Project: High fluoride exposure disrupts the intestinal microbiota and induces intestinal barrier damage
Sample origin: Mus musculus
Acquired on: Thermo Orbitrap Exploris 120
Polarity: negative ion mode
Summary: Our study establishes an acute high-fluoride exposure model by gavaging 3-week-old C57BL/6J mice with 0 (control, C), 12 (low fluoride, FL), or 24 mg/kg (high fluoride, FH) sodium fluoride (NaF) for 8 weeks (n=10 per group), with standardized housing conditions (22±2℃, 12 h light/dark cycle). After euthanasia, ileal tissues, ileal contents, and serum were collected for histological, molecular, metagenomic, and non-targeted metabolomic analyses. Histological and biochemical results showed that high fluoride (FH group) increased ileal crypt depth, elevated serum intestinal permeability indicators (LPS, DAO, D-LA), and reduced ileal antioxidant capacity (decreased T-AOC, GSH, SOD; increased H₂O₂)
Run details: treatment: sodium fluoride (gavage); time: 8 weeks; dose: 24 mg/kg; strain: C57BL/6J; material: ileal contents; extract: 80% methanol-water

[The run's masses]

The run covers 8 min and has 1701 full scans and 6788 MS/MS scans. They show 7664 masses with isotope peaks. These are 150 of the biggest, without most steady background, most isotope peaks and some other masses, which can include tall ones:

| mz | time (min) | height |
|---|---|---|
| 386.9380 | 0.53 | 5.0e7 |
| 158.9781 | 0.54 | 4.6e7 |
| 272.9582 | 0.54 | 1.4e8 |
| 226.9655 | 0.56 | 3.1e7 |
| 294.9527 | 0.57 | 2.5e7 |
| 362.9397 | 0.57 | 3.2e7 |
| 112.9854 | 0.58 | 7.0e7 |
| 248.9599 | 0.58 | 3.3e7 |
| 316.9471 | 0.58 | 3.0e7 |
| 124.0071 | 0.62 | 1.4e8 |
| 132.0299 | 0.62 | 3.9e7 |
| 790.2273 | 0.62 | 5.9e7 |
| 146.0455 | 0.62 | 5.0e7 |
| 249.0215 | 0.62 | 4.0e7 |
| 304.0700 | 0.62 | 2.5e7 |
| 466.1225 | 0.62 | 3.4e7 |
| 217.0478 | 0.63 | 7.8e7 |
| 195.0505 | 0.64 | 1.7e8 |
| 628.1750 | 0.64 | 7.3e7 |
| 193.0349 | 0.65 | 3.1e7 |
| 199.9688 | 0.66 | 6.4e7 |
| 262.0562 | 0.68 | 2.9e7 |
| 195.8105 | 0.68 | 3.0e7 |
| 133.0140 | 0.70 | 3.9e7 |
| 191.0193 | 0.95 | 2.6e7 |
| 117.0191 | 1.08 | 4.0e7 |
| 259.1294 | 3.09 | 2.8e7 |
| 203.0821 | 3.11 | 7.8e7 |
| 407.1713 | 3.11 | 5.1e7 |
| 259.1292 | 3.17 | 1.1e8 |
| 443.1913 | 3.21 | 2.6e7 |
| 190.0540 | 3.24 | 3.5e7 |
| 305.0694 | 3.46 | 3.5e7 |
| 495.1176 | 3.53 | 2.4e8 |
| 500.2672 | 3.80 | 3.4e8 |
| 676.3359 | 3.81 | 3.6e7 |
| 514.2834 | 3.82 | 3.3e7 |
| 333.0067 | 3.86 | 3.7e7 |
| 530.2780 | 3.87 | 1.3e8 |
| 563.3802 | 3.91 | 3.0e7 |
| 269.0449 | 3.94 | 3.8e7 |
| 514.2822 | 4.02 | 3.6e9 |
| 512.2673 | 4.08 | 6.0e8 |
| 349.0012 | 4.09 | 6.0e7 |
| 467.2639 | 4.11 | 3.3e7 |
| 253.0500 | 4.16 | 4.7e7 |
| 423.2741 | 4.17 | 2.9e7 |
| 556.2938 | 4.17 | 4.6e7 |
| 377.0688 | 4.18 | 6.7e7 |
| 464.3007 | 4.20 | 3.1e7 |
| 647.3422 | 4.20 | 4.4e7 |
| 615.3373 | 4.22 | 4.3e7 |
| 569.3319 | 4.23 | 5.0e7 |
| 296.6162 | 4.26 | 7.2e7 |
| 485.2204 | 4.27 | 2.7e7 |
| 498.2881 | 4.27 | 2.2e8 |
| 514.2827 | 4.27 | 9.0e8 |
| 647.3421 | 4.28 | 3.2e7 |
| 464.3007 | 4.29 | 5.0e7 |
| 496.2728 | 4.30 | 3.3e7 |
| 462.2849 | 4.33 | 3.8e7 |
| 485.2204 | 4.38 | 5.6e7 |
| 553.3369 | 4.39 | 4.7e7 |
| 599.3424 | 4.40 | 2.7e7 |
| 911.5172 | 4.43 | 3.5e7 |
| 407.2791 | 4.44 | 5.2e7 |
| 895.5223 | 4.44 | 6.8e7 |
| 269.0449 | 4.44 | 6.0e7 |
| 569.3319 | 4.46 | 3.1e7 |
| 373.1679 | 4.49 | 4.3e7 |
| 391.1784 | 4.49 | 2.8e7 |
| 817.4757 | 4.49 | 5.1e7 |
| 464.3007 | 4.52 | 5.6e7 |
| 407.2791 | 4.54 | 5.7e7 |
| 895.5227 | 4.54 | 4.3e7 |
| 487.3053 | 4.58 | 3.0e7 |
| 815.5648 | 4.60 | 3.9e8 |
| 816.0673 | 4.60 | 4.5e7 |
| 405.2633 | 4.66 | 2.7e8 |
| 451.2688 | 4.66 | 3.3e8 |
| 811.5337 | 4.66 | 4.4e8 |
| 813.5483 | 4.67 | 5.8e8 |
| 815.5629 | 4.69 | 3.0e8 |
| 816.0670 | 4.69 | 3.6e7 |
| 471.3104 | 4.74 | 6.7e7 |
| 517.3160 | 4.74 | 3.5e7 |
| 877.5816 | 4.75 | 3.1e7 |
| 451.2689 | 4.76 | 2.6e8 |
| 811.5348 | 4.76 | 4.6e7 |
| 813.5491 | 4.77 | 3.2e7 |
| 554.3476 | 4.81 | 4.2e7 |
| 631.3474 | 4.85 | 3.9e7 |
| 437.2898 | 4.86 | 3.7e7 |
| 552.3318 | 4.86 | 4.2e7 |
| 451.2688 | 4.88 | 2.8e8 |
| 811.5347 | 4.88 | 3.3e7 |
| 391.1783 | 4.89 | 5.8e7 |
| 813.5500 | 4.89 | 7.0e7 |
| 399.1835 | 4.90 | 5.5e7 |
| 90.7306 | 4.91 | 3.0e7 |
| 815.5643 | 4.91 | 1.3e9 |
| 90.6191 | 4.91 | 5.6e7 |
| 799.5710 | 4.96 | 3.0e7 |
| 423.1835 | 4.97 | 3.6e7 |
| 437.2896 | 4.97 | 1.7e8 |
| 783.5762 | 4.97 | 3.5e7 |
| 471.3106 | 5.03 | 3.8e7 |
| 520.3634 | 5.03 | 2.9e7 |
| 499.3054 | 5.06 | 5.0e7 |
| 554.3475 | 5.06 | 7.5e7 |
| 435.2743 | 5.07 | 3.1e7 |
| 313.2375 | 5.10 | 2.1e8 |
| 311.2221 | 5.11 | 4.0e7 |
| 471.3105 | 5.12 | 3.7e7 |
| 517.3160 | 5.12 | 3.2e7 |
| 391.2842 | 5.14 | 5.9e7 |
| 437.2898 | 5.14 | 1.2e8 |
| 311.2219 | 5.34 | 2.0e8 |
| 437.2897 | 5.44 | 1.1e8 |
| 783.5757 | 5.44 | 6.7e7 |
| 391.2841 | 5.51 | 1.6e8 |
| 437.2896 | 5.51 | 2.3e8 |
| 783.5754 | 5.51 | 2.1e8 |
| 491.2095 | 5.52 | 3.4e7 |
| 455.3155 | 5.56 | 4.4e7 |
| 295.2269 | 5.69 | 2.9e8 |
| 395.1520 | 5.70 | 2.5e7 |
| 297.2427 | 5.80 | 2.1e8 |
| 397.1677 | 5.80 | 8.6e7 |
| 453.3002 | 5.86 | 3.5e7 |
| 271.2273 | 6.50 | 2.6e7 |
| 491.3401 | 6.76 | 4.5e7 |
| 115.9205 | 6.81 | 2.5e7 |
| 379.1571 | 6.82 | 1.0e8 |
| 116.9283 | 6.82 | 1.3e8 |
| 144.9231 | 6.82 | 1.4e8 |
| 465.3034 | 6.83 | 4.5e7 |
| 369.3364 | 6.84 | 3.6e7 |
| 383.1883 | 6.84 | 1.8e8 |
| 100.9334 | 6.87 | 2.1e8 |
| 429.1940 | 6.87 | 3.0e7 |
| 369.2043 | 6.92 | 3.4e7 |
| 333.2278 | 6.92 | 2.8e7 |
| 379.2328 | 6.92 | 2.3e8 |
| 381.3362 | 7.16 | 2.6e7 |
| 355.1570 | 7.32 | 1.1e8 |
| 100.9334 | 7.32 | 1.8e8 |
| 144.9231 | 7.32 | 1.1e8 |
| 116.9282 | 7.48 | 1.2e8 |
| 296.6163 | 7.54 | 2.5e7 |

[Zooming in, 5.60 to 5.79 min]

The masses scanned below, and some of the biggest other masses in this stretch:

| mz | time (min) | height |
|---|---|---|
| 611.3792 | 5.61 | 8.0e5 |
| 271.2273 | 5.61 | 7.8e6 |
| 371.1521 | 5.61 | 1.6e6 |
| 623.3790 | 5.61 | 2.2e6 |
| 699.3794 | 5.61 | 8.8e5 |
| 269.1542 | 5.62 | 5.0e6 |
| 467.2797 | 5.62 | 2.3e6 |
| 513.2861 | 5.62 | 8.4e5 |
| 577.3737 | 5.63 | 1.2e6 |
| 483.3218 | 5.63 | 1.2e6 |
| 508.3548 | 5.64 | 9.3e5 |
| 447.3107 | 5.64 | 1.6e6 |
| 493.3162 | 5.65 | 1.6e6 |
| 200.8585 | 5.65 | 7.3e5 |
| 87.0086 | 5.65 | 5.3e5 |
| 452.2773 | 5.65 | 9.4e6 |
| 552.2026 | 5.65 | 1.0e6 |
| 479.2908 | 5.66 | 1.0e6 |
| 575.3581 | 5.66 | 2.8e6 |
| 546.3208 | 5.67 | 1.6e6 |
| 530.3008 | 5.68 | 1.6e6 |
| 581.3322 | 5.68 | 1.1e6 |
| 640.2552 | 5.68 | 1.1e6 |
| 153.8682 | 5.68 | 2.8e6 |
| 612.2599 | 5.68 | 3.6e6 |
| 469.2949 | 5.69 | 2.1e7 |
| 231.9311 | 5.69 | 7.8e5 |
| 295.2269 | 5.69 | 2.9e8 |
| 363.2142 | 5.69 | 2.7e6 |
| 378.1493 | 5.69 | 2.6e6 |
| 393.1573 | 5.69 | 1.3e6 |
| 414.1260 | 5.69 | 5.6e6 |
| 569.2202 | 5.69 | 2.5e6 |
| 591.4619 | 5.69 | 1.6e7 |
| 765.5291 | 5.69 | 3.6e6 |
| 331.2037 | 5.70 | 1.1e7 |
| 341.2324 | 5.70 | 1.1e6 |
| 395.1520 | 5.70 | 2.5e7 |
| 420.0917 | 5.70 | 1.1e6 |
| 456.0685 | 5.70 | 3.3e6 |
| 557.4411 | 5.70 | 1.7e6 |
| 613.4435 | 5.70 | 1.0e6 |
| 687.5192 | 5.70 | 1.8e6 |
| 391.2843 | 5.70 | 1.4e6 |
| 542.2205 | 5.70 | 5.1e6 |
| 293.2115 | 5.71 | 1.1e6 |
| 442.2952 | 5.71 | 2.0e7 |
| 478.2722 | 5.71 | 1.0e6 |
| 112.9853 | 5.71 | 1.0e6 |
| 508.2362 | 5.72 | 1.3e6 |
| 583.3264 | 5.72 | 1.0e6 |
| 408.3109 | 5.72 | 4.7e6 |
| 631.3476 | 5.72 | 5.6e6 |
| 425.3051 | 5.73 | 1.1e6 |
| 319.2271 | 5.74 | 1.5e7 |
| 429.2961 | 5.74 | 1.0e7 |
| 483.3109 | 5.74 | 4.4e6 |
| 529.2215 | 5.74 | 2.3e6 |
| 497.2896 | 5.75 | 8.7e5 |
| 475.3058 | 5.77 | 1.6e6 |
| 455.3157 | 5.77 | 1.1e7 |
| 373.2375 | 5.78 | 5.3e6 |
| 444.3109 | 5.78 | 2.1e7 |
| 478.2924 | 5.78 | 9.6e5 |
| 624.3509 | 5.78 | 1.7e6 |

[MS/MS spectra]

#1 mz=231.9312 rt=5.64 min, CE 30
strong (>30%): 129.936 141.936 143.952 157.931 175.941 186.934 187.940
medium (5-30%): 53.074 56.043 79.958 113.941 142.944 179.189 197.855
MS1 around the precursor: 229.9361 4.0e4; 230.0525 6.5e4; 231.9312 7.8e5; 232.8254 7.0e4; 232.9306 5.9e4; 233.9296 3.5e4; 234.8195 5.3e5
Likely inorganic or metal-containing ion. Estimated probability 0.80.

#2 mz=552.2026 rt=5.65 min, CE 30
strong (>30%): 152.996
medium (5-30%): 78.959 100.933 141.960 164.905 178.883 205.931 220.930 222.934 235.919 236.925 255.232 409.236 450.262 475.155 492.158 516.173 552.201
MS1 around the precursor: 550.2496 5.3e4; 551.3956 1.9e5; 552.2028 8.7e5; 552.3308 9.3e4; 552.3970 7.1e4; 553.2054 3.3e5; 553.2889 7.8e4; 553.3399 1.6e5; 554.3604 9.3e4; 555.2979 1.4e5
Formula candidates: C23H39NO10PS- 0.10.

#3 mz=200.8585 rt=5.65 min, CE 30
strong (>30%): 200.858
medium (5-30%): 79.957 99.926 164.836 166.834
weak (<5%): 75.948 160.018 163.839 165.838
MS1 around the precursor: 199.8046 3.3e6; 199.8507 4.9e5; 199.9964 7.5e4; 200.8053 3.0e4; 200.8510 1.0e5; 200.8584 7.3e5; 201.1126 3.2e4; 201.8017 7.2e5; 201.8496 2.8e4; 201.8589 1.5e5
Likely inorganic or metal-containing ion. Estimated probability 0.80.

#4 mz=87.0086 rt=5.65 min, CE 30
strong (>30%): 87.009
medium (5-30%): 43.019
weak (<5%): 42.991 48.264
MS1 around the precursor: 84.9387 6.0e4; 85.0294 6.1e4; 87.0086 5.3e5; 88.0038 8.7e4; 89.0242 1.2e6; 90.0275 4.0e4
Composition C3H3O3-; not identified further. This scan alone may not settle the call. Estimated probability 0.98.
Fragment ions:
  m/z 43.019 C2H3O- (loss of CO2)
  m/z 87.009 C3H3O3- precursor

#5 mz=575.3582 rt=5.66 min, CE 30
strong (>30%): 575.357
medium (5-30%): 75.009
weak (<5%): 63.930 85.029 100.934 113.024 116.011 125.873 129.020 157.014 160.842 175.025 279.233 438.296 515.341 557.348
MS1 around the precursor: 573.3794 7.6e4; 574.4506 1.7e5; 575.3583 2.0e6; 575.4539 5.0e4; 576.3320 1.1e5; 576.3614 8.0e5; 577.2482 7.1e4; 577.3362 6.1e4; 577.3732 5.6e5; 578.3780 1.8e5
Ion formula probably C33H51O8-. Estimated probability 0.66. Class: Steroids and steroid derivatives.
Possible structures for C33H52O8 [M-H]- (probability):
  calcidiol 3-O-(beta-glucuronide), C=C1CCC(OC2OC(C(=O)O)C(O)C(O)C2O)CC1=CC=C1CCCC2(C)C1CCC2C(C)CCCC(C)(C)O (0.24)
  calcidiol 25-O-(beta-glucuronide), C=C1CCC(O)CC1=CC=C1CCCC2(C)C1CCC2C(C)CCCC(C)(C)OC1OC(C(=O)O)C(O)C(O)C1O (0.17)
  C=C1CC(O)CCC1=CC=C1CCCC2(C)C1CCC2C(C)CCCC(C)(C)OC1OC(C(=O)O)C(O)C(O)C1O (0.05)
  none of these (0.54)
Fragment ions:
  m/z 75.009 C2H3O3-
  m/z 85.029 C4H5O2-
  m/z 113.024 C5H5O3-
  m/z 129.020 C5H5O4-
  m/z 157.014 C6H5O5-
  m/z 175.025 C6H7O6-
  m/z 279.233 C18H31O2-
  m/z 557.348 C33H49O7- (loss of H2O)
  m/z 575.357 C33H51O8- precursor

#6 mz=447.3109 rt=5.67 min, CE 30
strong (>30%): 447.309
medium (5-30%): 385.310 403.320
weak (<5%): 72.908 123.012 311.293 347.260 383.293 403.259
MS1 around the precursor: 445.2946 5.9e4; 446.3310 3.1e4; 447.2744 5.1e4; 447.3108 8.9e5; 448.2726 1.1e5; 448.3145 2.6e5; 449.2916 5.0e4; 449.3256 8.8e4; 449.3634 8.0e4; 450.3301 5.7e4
Ion formula probably C27H43O5-. Another ion of the same compound would help confirm this. Estimated probability 0.69.
Fragment ions:
  m/z 385.310 C26H41O2- (loss of CH2O3)
  m/z 403.320 C26H43O3- (loss of CO2)
  m/z 447.309 C27H43O5- precursor

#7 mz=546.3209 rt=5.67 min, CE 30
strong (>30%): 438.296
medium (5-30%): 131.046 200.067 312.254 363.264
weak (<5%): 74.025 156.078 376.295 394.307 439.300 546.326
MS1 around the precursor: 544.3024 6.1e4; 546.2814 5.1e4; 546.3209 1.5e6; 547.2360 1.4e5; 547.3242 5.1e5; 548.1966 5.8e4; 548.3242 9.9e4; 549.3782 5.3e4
Formula candidates: C26H48N3O7S- 0.35.

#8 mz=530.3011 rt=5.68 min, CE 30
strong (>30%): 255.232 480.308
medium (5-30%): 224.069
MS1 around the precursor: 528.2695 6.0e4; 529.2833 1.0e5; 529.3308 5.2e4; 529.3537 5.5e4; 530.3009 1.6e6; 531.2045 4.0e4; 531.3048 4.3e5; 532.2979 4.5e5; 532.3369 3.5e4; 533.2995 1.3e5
Probably LPC 16:0, C24H50NO7P, as [M+Cl]-. Estimated probability 0.85.
Fragment ions:
  m/z 255.232 C16H31O2-

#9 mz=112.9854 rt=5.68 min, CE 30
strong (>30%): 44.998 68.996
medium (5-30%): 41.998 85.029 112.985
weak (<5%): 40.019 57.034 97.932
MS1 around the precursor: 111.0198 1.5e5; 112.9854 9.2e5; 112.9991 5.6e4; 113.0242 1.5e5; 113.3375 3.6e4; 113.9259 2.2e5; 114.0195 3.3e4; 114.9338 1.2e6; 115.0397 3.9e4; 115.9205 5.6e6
Composition C2F3O2-; not identified further. Much of the strong signal is not assigned to this ion.

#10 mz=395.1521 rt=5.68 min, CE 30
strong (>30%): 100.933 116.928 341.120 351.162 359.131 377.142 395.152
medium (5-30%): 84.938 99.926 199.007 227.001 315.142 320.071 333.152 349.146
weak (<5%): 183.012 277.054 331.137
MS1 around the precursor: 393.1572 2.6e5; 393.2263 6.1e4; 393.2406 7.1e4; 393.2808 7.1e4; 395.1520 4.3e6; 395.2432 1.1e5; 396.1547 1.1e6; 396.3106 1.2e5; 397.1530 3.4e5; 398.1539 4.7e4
Mass differences fit H2O to 377.142, 2 H2O to 359.131, CO2 to 351.162, 3 H2O to 341.120.

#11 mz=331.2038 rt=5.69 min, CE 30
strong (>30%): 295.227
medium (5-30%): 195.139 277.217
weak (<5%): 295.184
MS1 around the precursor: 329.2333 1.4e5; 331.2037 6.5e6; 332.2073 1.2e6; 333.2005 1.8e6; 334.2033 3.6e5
A weak lead: FA 18:2;O, C18H32O3, [M+Cl]-. Estimated probability 0.58.
Fragment ions:
  m/z 195.139 C12H19O2- (loss of C6H13ClO)
  m/z 277.217 C18H29O2-
  m/z 295.227 C18H31O3- (loss of HCl)

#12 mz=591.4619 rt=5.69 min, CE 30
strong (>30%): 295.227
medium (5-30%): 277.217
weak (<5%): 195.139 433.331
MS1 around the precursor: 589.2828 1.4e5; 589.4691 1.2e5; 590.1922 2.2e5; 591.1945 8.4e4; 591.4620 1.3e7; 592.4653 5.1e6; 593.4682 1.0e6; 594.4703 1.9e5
Appears at about the same time as scan 11, and the two masses fit one molecule, C18H32O3, as [M+Cl]- there and [2M-H]- here. So this ion is probably C36H63O6-.
Fragment ions:
  m/z 195.139 C12H19O2-
  m/z 277.217 C18H29O2-
  m/z 295.227 C18H31O3-
  m/z 433.331 C27H45O4- (loss of C9H18O2)

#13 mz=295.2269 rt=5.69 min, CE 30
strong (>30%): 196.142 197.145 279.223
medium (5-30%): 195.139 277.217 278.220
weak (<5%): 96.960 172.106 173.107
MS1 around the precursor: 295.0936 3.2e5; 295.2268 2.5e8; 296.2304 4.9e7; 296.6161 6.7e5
Appears at about the same time as scan 11, and the two masses fit one molecule, C18H32O3, as [M+Cl]- there and [M-H]- here. The ion is then C18H31O3-.

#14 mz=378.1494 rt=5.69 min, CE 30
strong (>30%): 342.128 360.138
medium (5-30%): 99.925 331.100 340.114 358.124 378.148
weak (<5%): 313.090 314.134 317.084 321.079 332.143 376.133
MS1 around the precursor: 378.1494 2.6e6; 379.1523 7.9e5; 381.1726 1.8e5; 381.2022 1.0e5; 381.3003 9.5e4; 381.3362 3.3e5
Precursor ion composition C26H20NO2-; no structure assigned.
Fragment ions:
  m/z 342.128 C26H16N- (loss of 2 H2O)
  m/z 360.138 C26H18NO- (loss of H2O)
  m/z 378.148 C26H20NO2- precursor

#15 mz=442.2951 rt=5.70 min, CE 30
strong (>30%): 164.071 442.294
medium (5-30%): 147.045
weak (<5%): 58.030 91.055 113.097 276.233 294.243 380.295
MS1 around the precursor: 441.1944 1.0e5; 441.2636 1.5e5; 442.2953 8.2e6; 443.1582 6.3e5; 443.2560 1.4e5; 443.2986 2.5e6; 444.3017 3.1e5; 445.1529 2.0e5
Ion C27H40NO4-, likely [M-H]- of C27H41NO4; structure open. Estimated probability 0.99. Class: Carboxylic acids and derivatives.
Fragment ions:
  m/z 91.055 C7H7-
  m/z 113.097 C7H13O-
  m/z 147.045 C9H7O2-
  m/z 164.071 C9H10NO2-
  m/z 294.243 C18H32NO2- (loss of C9H8O2)
  m/z 380.295 C26H38NO- (loss of CH2O3)
  m/z 442.294 C27H40NO4- precursor

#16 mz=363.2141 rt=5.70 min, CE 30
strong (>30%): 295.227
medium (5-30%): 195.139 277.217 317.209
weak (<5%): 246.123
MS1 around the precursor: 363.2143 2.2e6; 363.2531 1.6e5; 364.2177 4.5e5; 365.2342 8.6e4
Appears at about the same time as scan 11, and the two masses fit one molecule, C18H32O3, as [M+Cl]- there and [M-H+HCOONa]- here. That would make the ion C19H32NaO5-.
Fragment ions:
  m/z 195.139 C12H19O2- (loss of C7H13NaO3)
  m/z 277.217 C18H29O2- (loss of CH3NaO3)
  m/z 295.227 C18H31O3- (loss of CHNaO2)
  m/z 317.209 C18H30NaO3- (loss of CH2O2)

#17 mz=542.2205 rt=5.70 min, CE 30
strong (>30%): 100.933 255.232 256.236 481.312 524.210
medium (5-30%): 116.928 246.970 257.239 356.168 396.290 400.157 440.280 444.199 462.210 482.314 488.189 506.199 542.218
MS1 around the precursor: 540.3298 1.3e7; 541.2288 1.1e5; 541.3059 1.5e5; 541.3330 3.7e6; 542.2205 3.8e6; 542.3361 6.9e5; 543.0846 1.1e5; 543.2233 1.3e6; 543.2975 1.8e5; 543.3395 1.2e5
Mass differences fit H2O to 524.210, 2 H2O to 506.199, 3 H2O to 488.189.

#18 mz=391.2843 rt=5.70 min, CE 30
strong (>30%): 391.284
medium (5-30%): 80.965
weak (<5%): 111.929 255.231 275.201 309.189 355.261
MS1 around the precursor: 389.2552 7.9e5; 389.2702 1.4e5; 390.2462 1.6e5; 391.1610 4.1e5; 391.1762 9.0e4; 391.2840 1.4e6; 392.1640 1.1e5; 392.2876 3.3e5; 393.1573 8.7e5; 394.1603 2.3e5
Composition C24H39O4-; not identified further. This scan alone may not settle the call.

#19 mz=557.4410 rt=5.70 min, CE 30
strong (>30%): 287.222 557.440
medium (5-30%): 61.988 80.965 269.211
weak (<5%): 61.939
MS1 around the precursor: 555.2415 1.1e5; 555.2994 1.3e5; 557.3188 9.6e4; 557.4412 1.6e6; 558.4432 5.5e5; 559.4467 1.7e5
Ion formula probably C32H61O7-. Estimated probability 0.87. Class: Fatty Acyls.
Fragment ions:
  m/z 269.211 C16H29O3-
  m/z 287.222 C16H31O4-
  m/z 557.440 C32H61O7- precursor

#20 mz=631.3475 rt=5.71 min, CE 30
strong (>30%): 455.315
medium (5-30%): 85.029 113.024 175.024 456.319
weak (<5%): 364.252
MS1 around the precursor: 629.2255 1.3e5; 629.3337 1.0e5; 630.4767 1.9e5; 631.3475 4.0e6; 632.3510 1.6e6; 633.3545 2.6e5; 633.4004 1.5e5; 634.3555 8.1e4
Ion C35H51O10-, likely [M-H]- of C35H52O10; structure open. Estimated probability 0.80.
Fragment ions:
  m/z 85.029 C4H5O2-
  m/z 113.024 C5H5O3-
  m/z 175.024 C6H7O6-
  m/z 455.315 C29H43O4- (loss of C6H8O6)

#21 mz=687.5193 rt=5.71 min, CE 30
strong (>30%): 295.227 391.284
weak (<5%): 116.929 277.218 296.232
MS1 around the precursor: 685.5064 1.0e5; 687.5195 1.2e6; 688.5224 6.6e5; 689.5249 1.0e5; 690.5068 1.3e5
Ion formula probably C42H71O7-. Another ion of the same compound would help confirm this. Estimated probability 0.67.
Fragment ions:
  m/z 277.218 C18H29O2-
  m/z 295.227 C18H31O3-
  m/z 391.284 C24H39O4-

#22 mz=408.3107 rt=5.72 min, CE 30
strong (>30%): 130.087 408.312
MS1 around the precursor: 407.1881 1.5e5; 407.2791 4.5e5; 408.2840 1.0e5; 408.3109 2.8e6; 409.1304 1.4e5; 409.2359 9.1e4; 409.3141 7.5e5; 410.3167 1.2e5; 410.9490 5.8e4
Ion C24H42NO4-, likely [M-H]- of C24H43NO4; structure open. Estimated probability 0.97. Class: Carboxylic acids and derivatives.
Fragment ions:
  m/z 130.087 C6H12NO2-
  m/z 408.312 C24H42NO4- precursor

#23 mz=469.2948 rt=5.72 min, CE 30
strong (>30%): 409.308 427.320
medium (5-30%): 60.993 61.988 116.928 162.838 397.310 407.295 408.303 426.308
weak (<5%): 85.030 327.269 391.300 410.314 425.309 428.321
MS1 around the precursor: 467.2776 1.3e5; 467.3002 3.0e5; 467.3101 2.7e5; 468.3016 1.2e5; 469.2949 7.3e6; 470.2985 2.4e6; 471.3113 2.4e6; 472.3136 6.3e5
Composition C29H41O5-; not identified further. This scan alone may not settle the call. Much of the strong signal is not assigned to this ion.

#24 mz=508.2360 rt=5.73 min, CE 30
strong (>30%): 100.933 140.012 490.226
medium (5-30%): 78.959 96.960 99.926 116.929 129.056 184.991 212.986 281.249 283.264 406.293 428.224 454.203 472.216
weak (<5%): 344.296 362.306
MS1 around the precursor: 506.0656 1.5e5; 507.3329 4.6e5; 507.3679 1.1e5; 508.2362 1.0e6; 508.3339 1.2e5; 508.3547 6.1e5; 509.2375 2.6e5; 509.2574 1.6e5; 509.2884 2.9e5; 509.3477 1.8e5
Mass differences fit H2O to 490.226, 2 H2O to 472.216. Fragments with one fitting formula: 129.056 C6H9O3-.

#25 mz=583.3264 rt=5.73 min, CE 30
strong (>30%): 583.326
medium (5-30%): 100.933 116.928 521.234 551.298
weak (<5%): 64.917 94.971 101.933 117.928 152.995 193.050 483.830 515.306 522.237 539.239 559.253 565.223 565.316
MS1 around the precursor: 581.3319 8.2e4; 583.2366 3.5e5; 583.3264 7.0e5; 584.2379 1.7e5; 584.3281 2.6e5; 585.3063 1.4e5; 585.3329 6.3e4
Ion formula probably C34H47O8-. Another ion of the same compound would help confirm this.

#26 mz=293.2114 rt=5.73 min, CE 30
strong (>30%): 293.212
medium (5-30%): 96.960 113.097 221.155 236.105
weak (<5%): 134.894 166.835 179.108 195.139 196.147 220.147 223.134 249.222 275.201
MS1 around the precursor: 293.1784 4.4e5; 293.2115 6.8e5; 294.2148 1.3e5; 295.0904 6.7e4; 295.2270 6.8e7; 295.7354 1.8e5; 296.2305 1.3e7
Ion C18H29O3-, likely [M-H]- of C18H30O3; structure open. Estimated probability 0.96. Class: Fatty Acyls.
Fragment ions:
  m/z 113.097 C7H13O- (loss of C11H16O2)
  m/z 179.108 C11H15O2- (loss of C7H14O)
  m/z 195.139 C12H19O2- (loss of C6H10O)
  m/z 220.147 C14H20O2-•
  m/z 221.155 C14H21O2- (loss of C4H8O)
  m/z 223.134 C13H19O3- (loss of C5H10)
  m/z 249.222 C17H29O- (loss of CO2)
  m/z 275.201 C18H27O2- (loss of H2O)
  m/z 293.212 C18H29O3- precursor

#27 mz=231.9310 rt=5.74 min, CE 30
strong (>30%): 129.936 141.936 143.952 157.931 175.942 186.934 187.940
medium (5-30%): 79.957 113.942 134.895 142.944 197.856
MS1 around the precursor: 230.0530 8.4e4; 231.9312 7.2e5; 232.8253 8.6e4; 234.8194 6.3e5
Likely inorganic or metal-containing ion. Estimated probability 0.80.

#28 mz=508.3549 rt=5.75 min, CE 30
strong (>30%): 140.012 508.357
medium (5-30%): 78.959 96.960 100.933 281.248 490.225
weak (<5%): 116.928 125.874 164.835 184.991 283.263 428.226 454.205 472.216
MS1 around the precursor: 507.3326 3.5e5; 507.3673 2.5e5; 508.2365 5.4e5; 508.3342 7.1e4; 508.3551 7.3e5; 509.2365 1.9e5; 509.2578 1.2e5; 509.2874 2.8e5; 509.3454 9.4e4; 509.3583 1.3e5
Tentatively CC(C)CCCC(C)C1CCC2C3CC=C4CC(OP(=O)(O)OCCN)CCC4(C)C3CCC12C (C29H52NO4P, [M-H]-). This scan alone may not settle the call. Estimated probability 0.53.
Possible structures for C29H52NO4P [M-H]- (probability):
  CC(C)CCCC(C)C1CCC2C3CC=C4CC(OP(=O)(O)OCCN)CCC4(C)C3CCC12C (0.53)
  none of these (0.47)
Fragment ions:
  m/z 78.959 O3P-
  m/z 140.012 C2H7NO4P-
  m/z 508.357 C29H51NO4P- precursor

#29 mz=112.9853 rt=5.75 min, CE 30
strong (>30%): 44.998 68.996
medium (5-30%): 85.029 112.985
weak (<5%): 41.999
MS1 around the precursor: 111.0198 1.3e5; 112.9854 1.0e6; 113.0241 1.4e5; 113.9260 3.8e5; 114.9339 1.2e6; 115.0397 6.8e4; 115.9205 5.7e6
Composition C2F3O2-; not identified further. Much of the strong signal is not assigned to this ion.

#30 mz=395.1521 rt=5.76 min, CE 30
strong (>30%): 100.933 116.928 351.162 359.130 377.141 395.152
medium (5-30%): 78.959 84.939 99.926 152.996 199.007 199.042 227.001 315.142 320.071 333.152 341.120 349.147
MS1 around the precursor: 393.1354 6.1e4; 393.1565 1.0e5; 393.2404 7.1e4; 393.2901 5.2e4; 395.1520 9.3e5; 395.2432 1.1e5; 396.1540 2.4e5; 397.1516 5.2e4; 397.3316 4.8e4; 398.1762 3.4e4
Mass differences fit H2O to 377.141, 2 H2O to 359.130, CO2 to 351.162, 3 H2O to 341.120.

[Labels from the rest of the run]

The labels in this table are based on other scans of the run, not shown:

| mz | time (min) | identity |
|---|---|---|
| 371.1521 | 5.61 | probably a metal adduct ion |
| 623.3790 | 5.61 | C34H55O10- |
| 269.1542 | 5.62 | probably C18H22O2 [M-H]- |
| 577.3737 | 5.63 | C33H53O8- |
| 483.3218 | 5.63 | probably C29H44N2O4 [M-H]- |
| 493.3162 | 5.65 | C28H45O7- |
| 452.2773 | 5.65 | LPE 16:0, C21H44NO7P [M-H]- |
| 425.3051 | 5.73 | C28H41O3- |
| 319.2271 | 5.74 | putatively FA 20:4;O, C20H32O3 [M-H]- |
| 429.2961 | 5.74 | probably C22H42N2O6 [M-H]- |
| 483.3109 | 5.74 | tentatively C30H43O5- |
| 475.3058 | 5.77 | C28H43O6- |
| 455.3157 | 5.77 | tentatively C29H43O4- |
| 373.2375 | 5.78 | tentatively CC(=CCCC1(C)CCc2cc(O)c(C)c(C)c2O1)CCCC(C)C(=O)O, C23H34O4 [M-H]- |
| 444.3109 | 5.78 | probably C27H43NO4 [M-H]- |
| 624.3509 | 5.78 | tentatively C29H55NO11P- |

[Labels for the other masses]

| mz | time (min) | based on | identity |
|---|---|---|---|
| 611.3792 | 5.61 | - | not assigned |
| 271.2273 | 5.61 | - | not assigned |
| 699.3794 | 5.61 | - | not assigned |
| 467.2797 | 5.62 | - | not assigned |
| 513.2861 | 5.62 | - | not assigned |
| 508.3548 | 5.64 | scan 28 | tentatively CC(C)CCCC(C)C1CCC2C3CC=C4CC(OP(=O)(O)OCCN)CCC4(C)C3CCC12C, C29H52NO4P [M-H]- |
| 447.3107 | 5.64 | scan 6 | tentatively C27H43O5- |
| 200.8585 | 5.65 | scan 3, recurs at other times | probably an inorganic or metal-containing ion (perhaps background, or a peak's tail) |
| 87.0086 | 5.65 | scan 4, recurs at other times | probably C3H3O3- (perhaps background, or a peak's tail) |
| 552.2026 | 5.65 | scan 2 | not assigned |
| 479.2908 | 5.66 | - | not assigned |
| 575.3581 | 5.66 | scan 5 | tentatively C33H51O8- |
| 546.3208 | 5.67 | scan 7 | not assigned |
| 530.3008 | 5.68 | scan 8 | likely LPC 16:0, C24H50NO7P [M+Cl]- |
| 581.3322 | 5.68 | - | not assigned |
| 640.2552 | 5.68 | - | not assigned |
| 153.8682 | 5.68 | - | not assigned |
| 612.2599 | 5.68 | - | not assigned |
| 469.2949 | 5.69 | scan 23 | probably C29H41O5- (the spectrum may be mixed) |
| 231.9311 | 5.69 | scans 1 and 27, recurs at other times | probably an inorganic or metal-containing ion (perhaps background, or a peak's tail) |
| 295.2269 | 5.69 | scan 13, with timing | probably [M-H]- of the molecule that gives 331.2037 (tentatively FA 18:2;O) |
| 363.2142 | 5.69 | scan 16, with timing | probably [M-H+HCOONa]- of the molecule that gives 331.2037 (tentatively FA 18:2;O) |
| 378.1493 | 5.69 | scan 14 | C26H20NO2- |
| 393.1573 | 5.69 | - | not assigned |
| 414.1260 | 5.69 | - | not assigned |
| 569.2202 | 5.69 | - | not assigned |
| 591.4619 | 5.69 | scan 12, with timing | probably [2M-H]- of the molecule that gives 331.2037 (tentatively FA 18:2;O) |
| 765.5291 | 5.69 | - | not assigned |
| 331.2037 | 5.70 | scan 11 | tentatively FA 18:2;O, C18H32O3 [M+Cl]- |
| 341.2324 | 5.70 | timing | probably [M+HCOO]- of the molecule that gives 331.2037 (tentatively FA 18:2;O) |
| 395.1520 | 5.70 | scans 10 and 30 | not assigned |
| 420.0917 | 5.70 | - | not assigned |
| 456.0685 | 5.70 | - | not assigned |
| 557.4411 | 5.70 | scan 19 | tentatively C32H61O7- |
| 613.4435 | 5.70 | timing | probably [2M+Na-2H]- of the molecule that gives 331.2037 (tentatively FA 18:2;O) |
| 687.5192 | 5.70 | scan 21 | tentatively C42H71O7- |
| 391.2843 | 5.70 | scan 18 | probably C24H39O4- |
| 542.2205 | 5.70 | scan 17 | not assigned |
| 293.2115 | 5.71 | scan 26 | probably C18H30O3 [M-H]- |
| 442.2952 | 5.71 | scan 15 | probably C27H41NO4 [M-H]- |
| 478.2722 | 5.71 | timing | probably [M+Cl]- of the molecule that gives 442.2952 (C27H41NO4) |
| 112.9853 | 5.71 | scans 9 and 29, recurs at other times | probably C2F3O2- (the spectrum may be mixed) (perhaps background, or a peak's tail) |
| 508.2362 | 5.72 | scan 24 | not assigned |
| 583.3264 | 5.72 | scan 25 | tentatively C34H47O8- |
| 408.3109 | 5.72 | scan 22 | probably C24H43NO4 [M-H]- |
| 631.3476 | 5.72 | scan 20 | probably C35H52O10 [M-H]- |
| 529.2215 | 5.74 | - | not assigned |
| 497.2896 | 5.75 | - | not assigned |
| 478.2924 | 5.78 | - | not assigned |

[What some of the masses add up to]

- At 5.70 min, 6 masses probably come from one molecule, tentatively FA 18:2;O (C18H32O3): 331.2037 [M+Cl]-, 295.2269 [M-H]-, 341.2324 [M+HCOO]-, 363.2142 [M-H+HCOONa]-, 591.4619 [2M-H]- and 613.4435 [2M+Na-2H]-.
- At 5.71 min, 2 masses probably come from one molecule, C27H41NO4: 442.2952 [M-H]- and 478.2722 [M+Cl]-.